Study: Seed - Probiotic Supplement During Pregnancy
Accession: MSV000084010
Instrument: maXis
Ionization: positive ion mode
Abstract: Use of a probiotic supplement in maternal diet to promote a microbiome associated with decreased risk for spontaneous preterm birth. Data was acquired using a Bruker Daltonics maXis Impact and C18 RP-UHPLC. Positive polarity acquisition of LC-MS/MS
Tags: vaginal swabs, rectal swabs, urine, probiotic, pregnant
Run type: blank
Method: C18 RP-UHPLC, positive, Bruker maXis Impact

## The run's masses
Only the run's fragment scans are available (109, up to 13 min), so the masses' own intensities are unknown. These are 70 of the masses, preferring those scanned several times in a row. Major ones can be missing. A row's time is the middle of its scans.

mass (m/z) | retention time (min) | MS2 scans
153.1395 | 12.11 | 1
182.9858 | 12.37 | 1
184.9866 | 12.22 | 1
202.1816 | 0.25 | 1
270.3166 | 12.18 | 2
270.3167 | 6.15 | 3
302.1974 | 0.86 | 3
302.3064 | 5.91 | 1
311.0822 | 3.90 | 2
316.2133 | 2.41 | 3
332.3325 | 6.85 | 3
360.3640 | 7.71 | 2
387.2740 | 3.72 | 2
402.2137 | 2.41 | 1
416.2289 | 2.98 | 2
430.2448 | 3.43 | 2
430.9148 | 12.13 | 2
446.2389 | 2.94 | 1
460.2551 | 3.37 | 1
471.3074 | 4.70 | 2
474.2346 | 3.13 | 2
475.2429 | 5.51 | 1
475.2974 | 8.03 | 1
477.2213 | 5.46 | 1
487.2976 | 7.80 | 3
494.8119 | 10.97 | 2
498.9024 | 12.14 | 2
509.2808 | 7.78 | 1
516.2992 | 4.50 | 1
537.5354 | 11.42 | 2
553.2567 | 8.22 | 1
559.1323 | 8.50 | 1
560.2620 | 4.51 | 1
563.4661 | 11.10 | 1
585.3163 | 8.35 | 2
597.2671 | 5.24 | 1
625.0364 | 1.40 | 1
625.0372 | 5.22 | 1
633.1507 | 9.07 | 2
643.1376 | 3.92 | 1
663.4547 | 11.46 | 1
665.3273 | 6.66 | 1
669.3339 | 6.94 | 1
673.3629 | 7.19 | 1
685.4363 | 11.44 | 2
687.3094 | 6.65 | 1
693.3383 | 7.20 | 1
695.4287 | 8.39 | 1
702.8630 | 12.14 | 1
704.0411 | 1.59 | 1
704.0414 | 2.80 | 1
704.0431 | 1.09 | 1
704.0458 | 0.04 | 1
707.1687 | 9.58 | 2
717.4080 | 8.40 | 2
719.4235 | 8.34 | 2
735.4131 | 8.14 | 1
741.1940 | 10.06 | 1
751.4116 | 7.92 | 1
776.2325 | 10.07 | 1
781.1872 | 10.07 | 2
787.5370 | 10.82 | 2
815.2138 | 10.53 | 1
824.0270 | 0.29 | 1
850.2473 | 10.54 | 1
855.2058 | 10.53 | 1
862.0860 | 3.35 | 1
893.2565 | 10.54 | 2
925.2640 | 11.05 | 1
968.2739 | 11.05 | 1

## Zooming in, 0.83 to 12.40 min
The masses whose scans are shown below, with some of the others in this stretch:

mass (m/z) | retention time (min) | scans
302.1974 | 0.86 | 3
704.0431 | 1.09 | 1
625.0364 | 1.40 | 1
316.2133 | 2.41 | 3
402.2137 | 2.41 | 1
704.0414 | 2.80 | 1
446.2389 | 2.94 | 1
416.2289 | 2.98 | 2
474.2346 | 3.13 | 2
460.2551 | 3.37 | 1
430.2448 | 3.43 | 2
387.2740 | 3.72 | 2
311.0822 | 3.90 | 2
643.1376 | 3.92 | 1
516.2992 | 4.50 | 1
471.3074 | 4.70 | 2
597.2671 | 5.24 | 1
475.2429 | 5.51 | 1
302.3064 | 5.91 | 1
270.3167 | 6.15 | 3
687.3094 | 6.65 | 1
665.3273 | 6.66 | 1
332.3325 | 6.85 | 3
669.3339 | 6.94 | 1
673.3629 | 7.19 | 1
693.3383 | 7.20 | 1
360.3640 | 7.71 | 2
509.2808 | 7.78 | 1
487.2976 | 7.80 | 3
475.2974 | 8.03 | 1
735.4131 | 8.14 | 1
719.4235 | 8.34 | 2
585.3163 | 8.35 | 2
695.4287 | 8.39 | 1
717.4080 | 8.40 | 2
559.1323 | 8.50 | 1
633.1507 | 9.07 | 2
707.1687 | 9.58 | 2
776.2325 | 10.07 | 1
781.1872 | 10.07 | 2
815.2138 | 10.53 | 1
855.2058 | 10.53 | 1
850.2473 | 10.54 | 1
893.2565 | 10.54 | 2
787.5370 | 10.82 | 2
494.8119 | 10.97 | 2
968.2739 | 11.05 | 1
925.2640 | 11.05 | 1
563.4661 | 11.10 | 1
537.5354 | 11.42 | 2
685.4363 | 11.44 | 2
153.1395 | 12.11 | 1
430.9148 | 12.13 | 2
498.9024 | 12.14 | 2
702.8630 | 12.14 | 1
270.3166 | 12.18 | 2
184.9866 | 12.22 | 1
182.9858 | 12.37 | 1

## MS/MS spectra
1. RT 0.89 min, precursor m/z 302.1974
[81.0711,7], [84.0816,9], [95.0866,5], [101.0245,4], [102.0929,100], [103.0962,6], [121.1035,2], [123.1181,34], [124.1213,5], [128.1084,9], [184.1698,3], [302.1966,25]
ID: [M+H]+ of C15H27NO5; best candidate, uncertain: CC1(C)CC(OC(=O)CCC(=O)O)CC(C)(C)N1CCO.
Chance of each structure for C15H27NO5 [M+H]+: CC1(C)CC(OC(=O)CCC(=O)O)CC(C)(C)N1CCO, p=66% | CC1(C)CC(O)CC(C)(C)N1CCOC(=O)CCC(=O)O, p=5% | CCON1C(C)(C)CC(OC(=O)CCC(=O)O)CC1(C)C, p=4% | CC(O)N1C(C)(C)CC(OC(=O)CCC(=O)O)CC1(C)C, p=3% | not listed, p=22%
Annotated peaks: 302.1966 C15H28NO5+ precursor | 128.1084 C7H14NO+ | 123.1181 C9H15+ | 102.0929 C5H12NO+ | 95.0866 C7H11+ | 84.0816 C5H10N+ | 81.0711 C6H9+

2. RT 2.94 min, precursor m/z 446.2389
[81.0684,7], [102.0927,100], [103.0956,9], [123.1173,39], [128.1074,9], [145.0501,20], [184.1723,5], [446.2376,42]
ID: Best ion formula, uncertain: C21H36NO9+.
Chance of each structure for C21H35NO9 [M+H]+: CC1(C)CC(OC(=O)CCC(=O)OCCOC(=O)CCC(=O)O)CC(C)(C)N1CCO (in silico), p=21% | not listed, p=79%
Annotated peaks: 446.2376 C21H36NO9+ precursor | 145.0501 C6H9O4+ | 128.1074 C7H14NO+ | 123.1173 C9H15+ | 102.0927 C5H12NO+ | 81.0684 C6H9+

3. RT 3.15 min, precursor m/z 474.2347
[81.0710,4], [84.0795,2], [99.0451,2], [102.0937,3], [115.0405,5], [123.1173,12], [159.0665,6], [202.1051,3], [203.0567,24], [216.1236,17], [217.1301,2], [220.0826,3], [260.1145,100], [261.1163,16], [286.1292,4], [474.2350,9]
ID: Best ion formula, uncertain: C22H36NO10+.
Annotated peaks: 474.2350 C22H36NO10+ precursor | 260.1145 C11H18NO6+ | 216.1236 C10H18NO4+ | 203.0567 C8H11O6+ | 159.0665 C7H11O4+ | 123.1173 C9H15+ | 115.0405 C5H7O3+

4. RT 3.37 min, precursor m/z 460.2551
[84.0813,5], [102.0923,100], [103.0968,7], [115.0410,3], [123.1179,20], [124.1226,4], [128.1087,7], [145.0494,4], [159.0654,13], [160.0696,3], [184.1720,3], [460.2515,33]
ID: Fragments with one fitting formula: 123.1179 C9H15+, 84.0813 C5H10N+. Formula: undetermined. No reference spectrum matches.

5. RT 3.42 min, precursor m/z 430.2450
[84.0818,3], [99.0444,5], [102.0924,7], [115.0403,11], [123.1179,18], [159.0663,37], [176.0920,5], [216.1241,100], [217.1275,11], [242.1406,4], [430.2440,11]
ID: [M+H]+ of C21H35NO8, probably COC(=O)CCC(=O)OCCN1C(C)(C)CC(OC(=O)CCC(=O)OC)CC1(C)C. Likely class: Carboxylic acids and derivatives.
Chance of each structure for C21H35NO8 [M+H]+: COC(=O)CCC(=O)OCCN1C(C)(C)CC(OC(=O)CCC(=O)OC)CC1(C)C, p=78% | not listed, p=22%
Annotated peaks: 430.2440 C21H36NO8+ precursor | 216.1241 C10H18NO4+ | 176.0920 C7H14NO4+ | 159.0663 C7H11O4+ (*CCOC(=O)CCC(=O)OC) | 123.1179 C9H15+ | 115.0403 C5H7O3+ (*C(=O)CCC(=O)OC) | 102.0924 C5H12NO+ | 99.0444 C5H7O2+

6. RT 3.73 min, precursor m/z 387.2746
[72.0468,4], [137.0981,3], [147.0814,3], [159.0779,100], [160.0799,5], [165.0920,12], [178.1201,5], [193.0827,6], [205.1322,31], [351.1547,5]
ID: The ion is C20H36N4NaO2+. A better scan would help confirm this.
Annotated peaks: 178.1201 C9H17NNaO+ | 165.0920 C10H13O2+ | 159.0779 C9H12NaO+

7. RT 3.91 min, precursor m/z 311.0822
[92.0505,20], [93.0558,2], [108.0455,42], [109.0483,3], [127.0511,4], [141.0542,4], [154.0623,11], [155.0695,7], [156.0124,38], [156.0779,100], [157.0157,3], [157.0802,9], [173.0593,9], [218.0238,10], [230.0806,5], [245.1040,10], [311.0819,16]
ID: [M+H]+ of C12H14N4O4S, probably Sulfadimethoxine, COc1cc(NS(=O)(=O)c2ccc(N)cc2)nc(OC)n1. Likely class: Benzene and substituted derivatives.
Chance of each structure for C12H14N4O4S [M+H]+: Sulfadimethoxine, COc1cc(NS(=O)(=O)c2ccc(N)cc2)nc(OC)n1, p=79% | sulphamoprine, COc1cc(OC)nc(NS(=O)(=O)c2ccc(N)cc2)n1, p=9% | Sulfadoxine, COc1ncnc(NS(=O)(=O)c2ccc(N)cc2)c1OC, p=5% | not listed, p=7%
Annotated peaks: 311.0819 C12H15N4O4S+ precursor | 245.1040 C12H13N4O2+ | 218.0238 C6H8N3O4S+ (*S(=O)(=O)Nc1cc(OC)nc(OC)n1) | 156.0779 C6H10N3O2+ (*Nc1cc(OC)nc(OC)n1) | 156.0124 C6H6NO2S+ (*S(=O)(=O)c1ccc(N)cc1) | 155.0695 C8H11O3+ | 154.0623 C6H8N3O2+ (*Nc1cc(OC)nc(OC)n1) | 127.0511 C5H7N2O2+ | 108.0455 C6H6NO+ | 92.0505 C6H6N+ (*c1ccc(N)cc1)

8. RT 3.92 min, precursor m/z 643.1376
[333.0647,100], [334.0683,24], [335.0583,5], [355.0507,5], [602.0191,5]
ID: Appears at about the same time as scan 7, and the two masses fit one molecule, C12H14N4O4S, as [M+H]+ there and [2M+Na]+ here. That would make the ion C24H28N8NaO8S2+.

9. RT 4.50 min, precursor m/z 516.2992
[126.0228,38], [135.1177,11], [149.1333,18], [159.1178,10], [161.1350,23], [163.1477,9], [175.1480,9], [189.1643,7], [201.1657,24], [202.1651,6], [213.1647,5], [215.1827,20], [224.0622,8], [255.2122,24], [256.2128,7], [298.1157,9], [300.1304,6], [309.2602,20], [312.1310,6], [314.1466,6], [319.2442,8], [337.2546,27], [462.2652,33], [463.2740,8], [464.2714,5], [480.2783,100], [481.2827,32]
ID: [M+H]+ of C26H45NO7S; best candidate, uncertain: CC(CC(O)C(=O)NCCS(=O)(=O)O)C1CCC2C3C(O)CC4CC(O)CCC4(C)C3CCC12C.
Chance of each structure for C26H45NO7S [M+H]+: CC(CC(O)C(=O)NCCS(=O)(=O)O)C1CCC2C3C(O)CC4CC(O)CCC4(C)C3CCC12C, p=54% | not listed, p=46%
Annotated peaks: 480.2783 C26H42NO5S+ | 463.2740 C23H43O7S+ | 462.2652 C26H40NO4S+ | 300.1304 C14H22NO4S+ | 215.1827 C13H27S+ | 213.1647 C16H21+ | 202.1651 C11H24NS+ | 189.1643 C14H21+ | 175.1480 C13H19+ | 163.1477 C12H19+ | 161.1350 C9H21S+ | 159.1178 C12H15+ | 149.1333 C11H17+ | 135.1177 C10H15+ | 126.0228 C2H8NO3S+

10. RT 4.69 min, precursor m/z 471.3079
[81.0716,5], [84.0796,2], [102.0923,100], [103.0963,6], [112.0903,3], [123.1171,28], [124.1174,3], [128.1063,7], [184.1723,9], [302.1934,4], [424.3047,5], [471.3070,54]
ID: Likely formula C24H42N2O7 ([M+H]+, ion C24H43N2O7+).
Annotated peaks: 471.3070 C24H43N2O7+ precursor | 128.1063 C7H14NO+ | 123.1171 C9H15+ | 102.0923 C5H12NO+ | 81.0716 C6H9+

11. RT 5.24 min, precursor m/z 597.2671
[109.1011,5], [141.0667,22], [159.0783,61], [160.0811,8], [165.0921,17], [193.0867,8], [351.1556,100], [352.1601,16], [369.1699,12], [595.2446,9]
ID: Candidate ion formulas, none certain: C28H41N2O12+ 0.09. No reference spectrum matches.

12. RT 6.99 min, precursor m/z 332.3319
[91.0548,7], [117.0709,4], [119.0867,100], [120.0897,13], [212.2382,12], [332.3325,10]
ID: [M]+ of C23H42N; probably dodecyl-[(4-ethylphenyl)methyl]-dimethylazanium, CCCCCCCCCCCC[N+](C)(C)Cc1ccc(CC)cc1 or a near isomer.
Annotated peaks: 332.3325 C23H42N+ precursor | 212.2382 C14H30N+ | 119.0867 C9H11+ | 117.0709 C9H9+ | 91.0548 C7H7+

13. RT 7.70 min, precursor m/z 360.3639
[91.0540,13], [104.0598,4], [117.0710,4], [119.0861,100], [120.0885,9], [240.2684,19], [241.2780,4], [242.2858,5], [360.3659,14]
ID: Tentatively (4-ethylphenyl)methyl-dimethyl-tetradecylazanium, CCCCCCCCCCCCCC[N+](C)(C)Cc1ccc(CC)cc1 or a related isomer (C25H46N, [M]+).
Annotated peaks: 360.3659 C25H46N+ precursor | 242.2858 C16H36N+ | 240.2684 C16H34N+ | 119.0861 C9H11+ | 117.0710 C9H9+ | 91.0540 C7H7+

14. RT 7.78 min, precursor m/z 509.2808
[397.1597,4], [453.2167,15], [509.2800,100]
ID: [M+Na]+ of C29H43O4P; best candidate, uncertain: CC(C)(C)c1cc2c(c(C(C)(C)C)c1)OP(=O)(O)Oc1c(cc(C(C)(C)C)cc1C(C)(C)C)C2. Another ion of the same compound would help confirm this.
Annotated peaks: 509.2800 C29H43NaO4P+ precursor | 453.2167 C25H35NaO4P+

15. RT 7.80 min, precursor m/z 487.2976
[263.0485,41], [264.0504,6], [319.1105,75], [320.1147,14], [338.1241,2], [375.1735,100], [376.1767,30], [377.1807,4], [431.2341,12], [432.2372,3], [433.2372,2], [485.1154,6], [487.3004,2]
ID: Comes out with scan 14, and together they fit one molecule, C29H43O4P, as [M+Na]+ there and [M+H]+ here. [M+H]+ of C29H43O4P; best candidate, uncertain: CC(C)(C)c1cc2c(c(C(C)(C)C)c1)OP(=O)(O)Oc1c(cc(C(C)(C)C)cc1C(C)(C)C)C2.
Chance of each structure for C29H43O4P [M+H]+: CC(C)(C)c1cc2c(c(C(C)(C)C)c1)OP(=O)(O)Oc1c(cc(C(C)(C)C)cc1C(C)(C)C)C2, p=58% | not listed, p=42%
Annotated peaks: 487.3004 C29H44O4P+ precursor | 431.2341 C25H36O4P+ | 375.1735 C21H28O4P+ | 319.1105 C17H20O4P+

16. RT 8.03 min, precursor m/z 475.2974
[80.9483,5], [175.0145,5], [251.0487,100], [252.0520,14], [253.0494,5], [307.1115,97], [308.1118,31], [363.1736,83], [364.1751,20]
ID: Likely formula C28H43O4P ([M+H]+, ion C28H44O4P+).
Annotated peaks: 363.1736 C20H28O4P+ | 307.1115 C16H20O4P+ | 175.0145 C6H8O4P+

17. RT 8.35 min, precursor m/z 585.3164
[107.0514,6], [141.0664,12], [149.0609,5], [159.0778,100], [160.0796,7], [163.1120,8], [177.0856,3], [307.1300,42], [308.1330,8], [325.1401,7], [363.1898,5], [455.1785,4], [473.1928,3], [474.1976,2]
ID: [M+H]+ of C32H44N2O8, probably CC(C)(C)c1cc(CCC(=O)OCCNC(=O)C(=O)NCCOC(=O)CCc2ccc(O)c(C(C)(C)C)c2)ccc1O.
Chance of each structure for C32H44N2O8 [M+H]+: CC(C)(C)c1cc(CCC(=O)OCCNC(=O)C(=O)NCCOC(=O)CCc2ccc(O)c(C(C)(C)C)c2)ccc1O, p=71% | not listed, p=29%
Annotated peaks: 363.1898 C19H27N2O5+ (*CCNC(=O)C(=O)NCCOC(=O)CCc1ccc(O)c(C(C)(C)C)c1) | 163.1120 C11H15O+ (*Cc1ccc(O)c(C(C)(C)C)c1) | 159.0778 C6H11N2O3+ | 149.0609 C9H9O2+ | 141.0664 C6H9N2O2+

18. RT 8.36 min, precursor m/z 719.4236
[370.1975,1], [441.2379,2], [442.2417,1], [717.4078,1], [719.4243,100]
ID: [M+Na]+ of C40H60N2O8; probably Antioxidant 697, CC(C)(C)c1cc(CCC(=O)OCCNC(=O)C(=O)NCCOC(=O)CCc2cc(C(C)(C)C)c(O)c(C(C)(C)C)c2)cc(C(C)(C)C)c1O or a near isomer.
Chance of each structure for C40H60N2O8 [M+Na]+: Antioxidant 697, CC(C)(C)c1cc(CCC(=O)OCCNC(=O)C(=O)NCCOC(=O)CCc2cc(C(C)(C)C)c(O)c(C(C)(C)C)c2)cc(C(C)(C)C)c1O, p=49% | not listed, p=51%

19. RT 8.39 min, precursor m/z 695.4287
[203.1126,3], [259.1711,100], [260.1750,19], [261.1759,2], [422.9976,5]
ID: Formula: undetermined. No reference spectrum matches.

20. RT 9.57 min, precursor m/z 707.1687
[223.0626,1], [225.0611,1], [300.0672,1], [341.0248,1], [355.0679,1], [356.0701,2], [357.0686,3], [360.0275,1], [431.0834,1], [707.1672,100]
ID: Reads as siloxane background ion. A better scan would help confirm this.

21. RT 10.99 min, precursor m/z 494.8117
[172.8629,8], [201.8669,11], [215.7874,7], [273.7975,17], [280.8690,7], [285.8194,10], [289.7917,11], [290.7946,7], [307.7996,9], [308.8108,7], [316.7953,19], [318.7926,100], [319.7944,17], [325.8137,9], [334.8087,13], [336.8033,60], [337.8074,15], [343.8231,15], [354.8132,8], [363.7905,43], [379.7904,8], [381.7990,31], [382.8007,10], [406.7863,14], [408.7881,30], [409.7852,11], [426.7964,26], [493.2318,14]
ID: Reads as inorganic or metal-containing ion.

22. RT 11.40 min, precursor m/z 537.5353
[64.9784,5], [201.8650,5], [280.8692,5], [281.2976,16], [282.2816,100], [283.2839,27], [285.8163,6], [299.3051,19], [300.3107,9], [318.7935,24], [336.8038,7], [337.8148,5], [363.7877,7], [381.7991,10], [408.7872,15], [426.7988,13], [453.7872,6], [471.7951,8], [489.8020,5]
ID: Tentatively N-[2-(hexadecanoylamino)ethyl]hexadecanamide, CCCCCCCCCCCCCCCC(=O)NCCNC(=O)CCCCCCCCCCCCCCC or a related isomer (C34H68N2O2, [M+H]+).
Annotated peaks: 299.3051 C18H39N2O+ | 282.2816 C18H36NO+ | 281.2976 C18H37N2+

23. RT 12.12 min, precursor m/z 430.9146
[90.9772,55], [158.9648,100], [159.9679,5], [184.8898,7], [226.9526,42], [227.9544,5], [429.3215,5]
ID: Reads as salt cluster ion.

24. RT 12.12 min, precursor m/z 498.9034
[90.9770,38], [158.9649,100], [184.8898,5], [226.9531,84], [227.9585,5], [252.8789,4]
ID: Reads as salt cluster ion.

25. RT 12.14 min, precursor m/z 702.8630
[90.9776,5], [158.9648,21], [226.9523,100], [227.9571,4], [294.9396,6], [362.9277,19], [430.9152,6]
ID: Reads as salt cluster ion. A better scan would help confirm this.

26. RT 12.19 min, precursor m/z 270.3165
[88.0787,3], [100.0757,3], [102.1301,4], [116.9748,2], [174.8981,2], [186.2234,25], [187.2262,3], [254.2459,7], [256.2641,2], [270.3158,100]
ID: The ion is C18H40N+. Likely class: Organonitrogen compounds. A better scan would help confirm this.
Annotated peaks: 270.3158 C18H40N+ precursor | 186.2234 C12H28N+

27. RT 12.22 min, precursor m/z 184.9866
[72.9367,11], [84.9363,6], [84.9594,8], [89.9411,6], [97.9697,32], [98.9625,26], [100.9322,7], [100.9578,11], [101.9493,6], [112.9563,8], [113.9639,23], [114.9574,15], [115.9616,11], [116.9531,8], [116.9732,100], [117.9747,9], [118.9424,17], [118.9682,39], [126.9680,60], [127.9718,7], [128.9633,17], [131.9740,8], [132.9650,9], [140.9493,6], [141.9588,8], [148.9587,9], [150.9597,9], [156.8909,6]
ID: Reads as inorganic or metal-containing ion.

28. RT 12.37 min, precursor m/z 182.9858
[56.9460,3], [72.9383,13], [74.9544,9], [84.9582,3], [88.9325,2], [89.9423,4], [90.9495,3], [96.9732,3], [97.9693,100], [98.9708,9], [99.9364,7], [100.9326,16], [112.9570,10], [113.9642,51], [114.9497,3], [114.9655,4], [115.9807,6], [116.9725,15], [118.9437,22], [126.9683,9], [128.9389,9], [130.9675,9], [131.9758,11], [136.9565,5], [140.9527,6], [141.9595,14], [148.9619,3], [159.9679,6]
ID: Reads as inorganic or metal-containing ion.

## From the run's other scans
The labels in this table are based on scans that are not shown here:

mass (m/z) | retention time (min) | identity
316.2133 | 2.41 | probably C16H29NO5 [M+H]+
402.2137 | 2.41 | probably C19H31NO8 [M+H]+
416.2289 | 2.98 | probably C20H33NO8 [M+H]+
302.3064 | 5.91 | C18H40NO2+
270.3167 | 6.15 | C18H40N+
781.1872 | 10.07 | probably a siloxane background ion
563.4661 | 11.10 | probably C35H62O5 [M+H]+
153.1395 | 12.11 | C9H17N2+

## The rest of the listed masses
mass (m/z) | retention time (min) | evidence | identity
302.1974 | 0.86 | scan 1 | tentatively CC1(C)CC(OC(=O)CCC(=O)O)CC(C)(C)N1CCO, C15H27NO5 [M+H]+, usually a lab contaminant
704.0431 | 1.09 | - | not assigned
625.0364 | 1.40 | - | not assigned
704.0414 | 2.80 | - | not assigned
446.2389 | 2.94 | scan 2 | tentatively C21H36NO9+
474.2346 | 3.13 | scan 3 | tentatively C22H36NO10+
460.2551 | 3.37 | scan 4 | not assigned
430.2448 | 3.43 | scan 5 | likely COC(=O)CCC(=O)OCCN1C(C)(C)CC(OC(=O)CCC(=O)OC)CC1(C)C, C21H35NO8 [M+H]+, usually a lab contaminant
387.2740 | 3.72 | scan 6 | probably C20H36N4NaO2+
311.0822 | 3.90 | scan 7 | likely Sulfadimethoxine, C12H14N4O4S [M+H]+, often an added standard
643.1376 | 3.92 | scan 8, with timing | probably [2M+Na]+ of the molecule that gives 311.0822 (likely Sulfadimethoxine), often an added standard
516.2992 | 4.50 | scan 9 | tentatively CC(CC(O)C(=O)NCCS(=O)(=O)O)C1CCC2C3C(O)CC4CC(O)CCC4(C)C3CCC12C, C26H45NO7S [M+H]+
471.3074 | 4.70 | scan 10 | probably C24H42N2O7 [M+H]+
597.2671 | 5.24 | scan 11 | not assigned
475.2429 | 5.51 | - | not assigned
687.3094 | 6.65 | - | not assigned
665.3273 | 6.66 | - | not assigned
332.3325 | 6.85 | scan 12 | likely dodecyl-[(4-ethylphenyl)methyl]-dimethylazanium or an isomer, C23H42N [M]+, usually a lab contaminant
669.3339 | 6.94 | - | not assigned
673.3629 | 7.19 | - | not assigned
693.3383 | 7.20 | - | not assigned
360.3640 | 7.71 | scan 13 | tentatively (4-ethylphenyl)methyl-dimethyl-tetradecylazanium or an isomer, C25H46N [M]+, usually a lab contaminant
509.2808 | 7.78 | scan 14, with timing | probably [M+Na]+ of the molecule that gives 487.2976 (C29H43O4P), usually a lab contaminant
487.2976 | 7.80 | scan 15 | tentatively CC(C)(C)c1cc2c(c(C(C)(C)C)c1)OP(=O)(O)Oc1c(cc(C(C)(C)C)cc1C(C)(C)C)C2, C29H43O4P [M+H]+, usually a lab contaminant
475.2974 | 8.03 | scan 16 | probably C28H43O4P [M+H]+
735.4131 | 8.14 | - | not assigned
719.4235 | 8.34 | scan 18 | likely Antioxidant 697 or an isomer, C40H60N2O8 [M+Na]+, usually a lab contaminant
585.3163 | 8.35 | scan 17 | likely CC(C)(C)c1cc(CCC(=O)OCCNC(=O)C(=O)NCCOC(=O)CCc2ccc(O)c(C(C)(C)C)c2)ccc1O, C32H44N2O8 [M+H]+, usually a lab contaminant
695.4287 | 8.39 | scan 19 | not assigned
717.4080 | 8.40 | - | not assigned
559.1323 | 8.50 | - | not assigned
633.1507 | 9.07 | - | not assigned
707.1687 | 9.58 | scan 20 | probably a siloxane background ion
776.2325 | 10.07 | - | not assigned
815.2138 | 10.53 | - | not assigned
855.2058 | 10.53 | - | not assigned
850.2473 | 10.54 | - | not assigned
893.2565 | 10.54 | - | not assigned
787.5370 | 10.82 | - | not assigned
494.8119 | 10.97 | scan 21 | probably an inorganic or metal-containing ion
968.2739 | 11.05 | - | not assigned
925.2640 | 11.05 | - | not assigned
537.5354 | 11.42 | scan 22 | tentatively N-[2-(hexadecanoylamino)ethyl]hexadecanamide or an isomer, C34H68N2O2 [M+H]+, usually a lab contaminant
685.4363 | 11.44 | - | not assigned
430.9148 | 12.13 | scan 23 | probably a salt cluster ion
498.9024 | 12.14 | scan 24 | probably a salt cluster ion
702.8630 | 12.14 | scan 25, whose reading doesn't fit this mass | not assigned
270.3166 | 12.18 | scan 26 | probably C18H40N+
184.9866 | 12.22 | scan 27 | probably an inorganic or metal-containing ion
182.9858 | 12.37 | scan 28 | probably an inorganic or metal-containing ion

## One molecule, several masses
- At 3.90 min, 2 masses probably come from one molecule, likely Sulfadimethoxine (C12H14N4O4S), often an added standard: 311.0822 [M+H]+ and 643.1376 [2M+Na]+.
- At 7.80 min, 2 masses probably come from one molecule, tentatively CC(C)(C)c1cc2c(c(C(C)(C)C)c1)OP(=O)(O)Oc1c(cc(C(C)(C)C)cc1C(C)(C)C)C2 (C29H43O4P), usually a lab contaminant: 487.2976 [M+H]+ and 509.2808 [M+Na]+.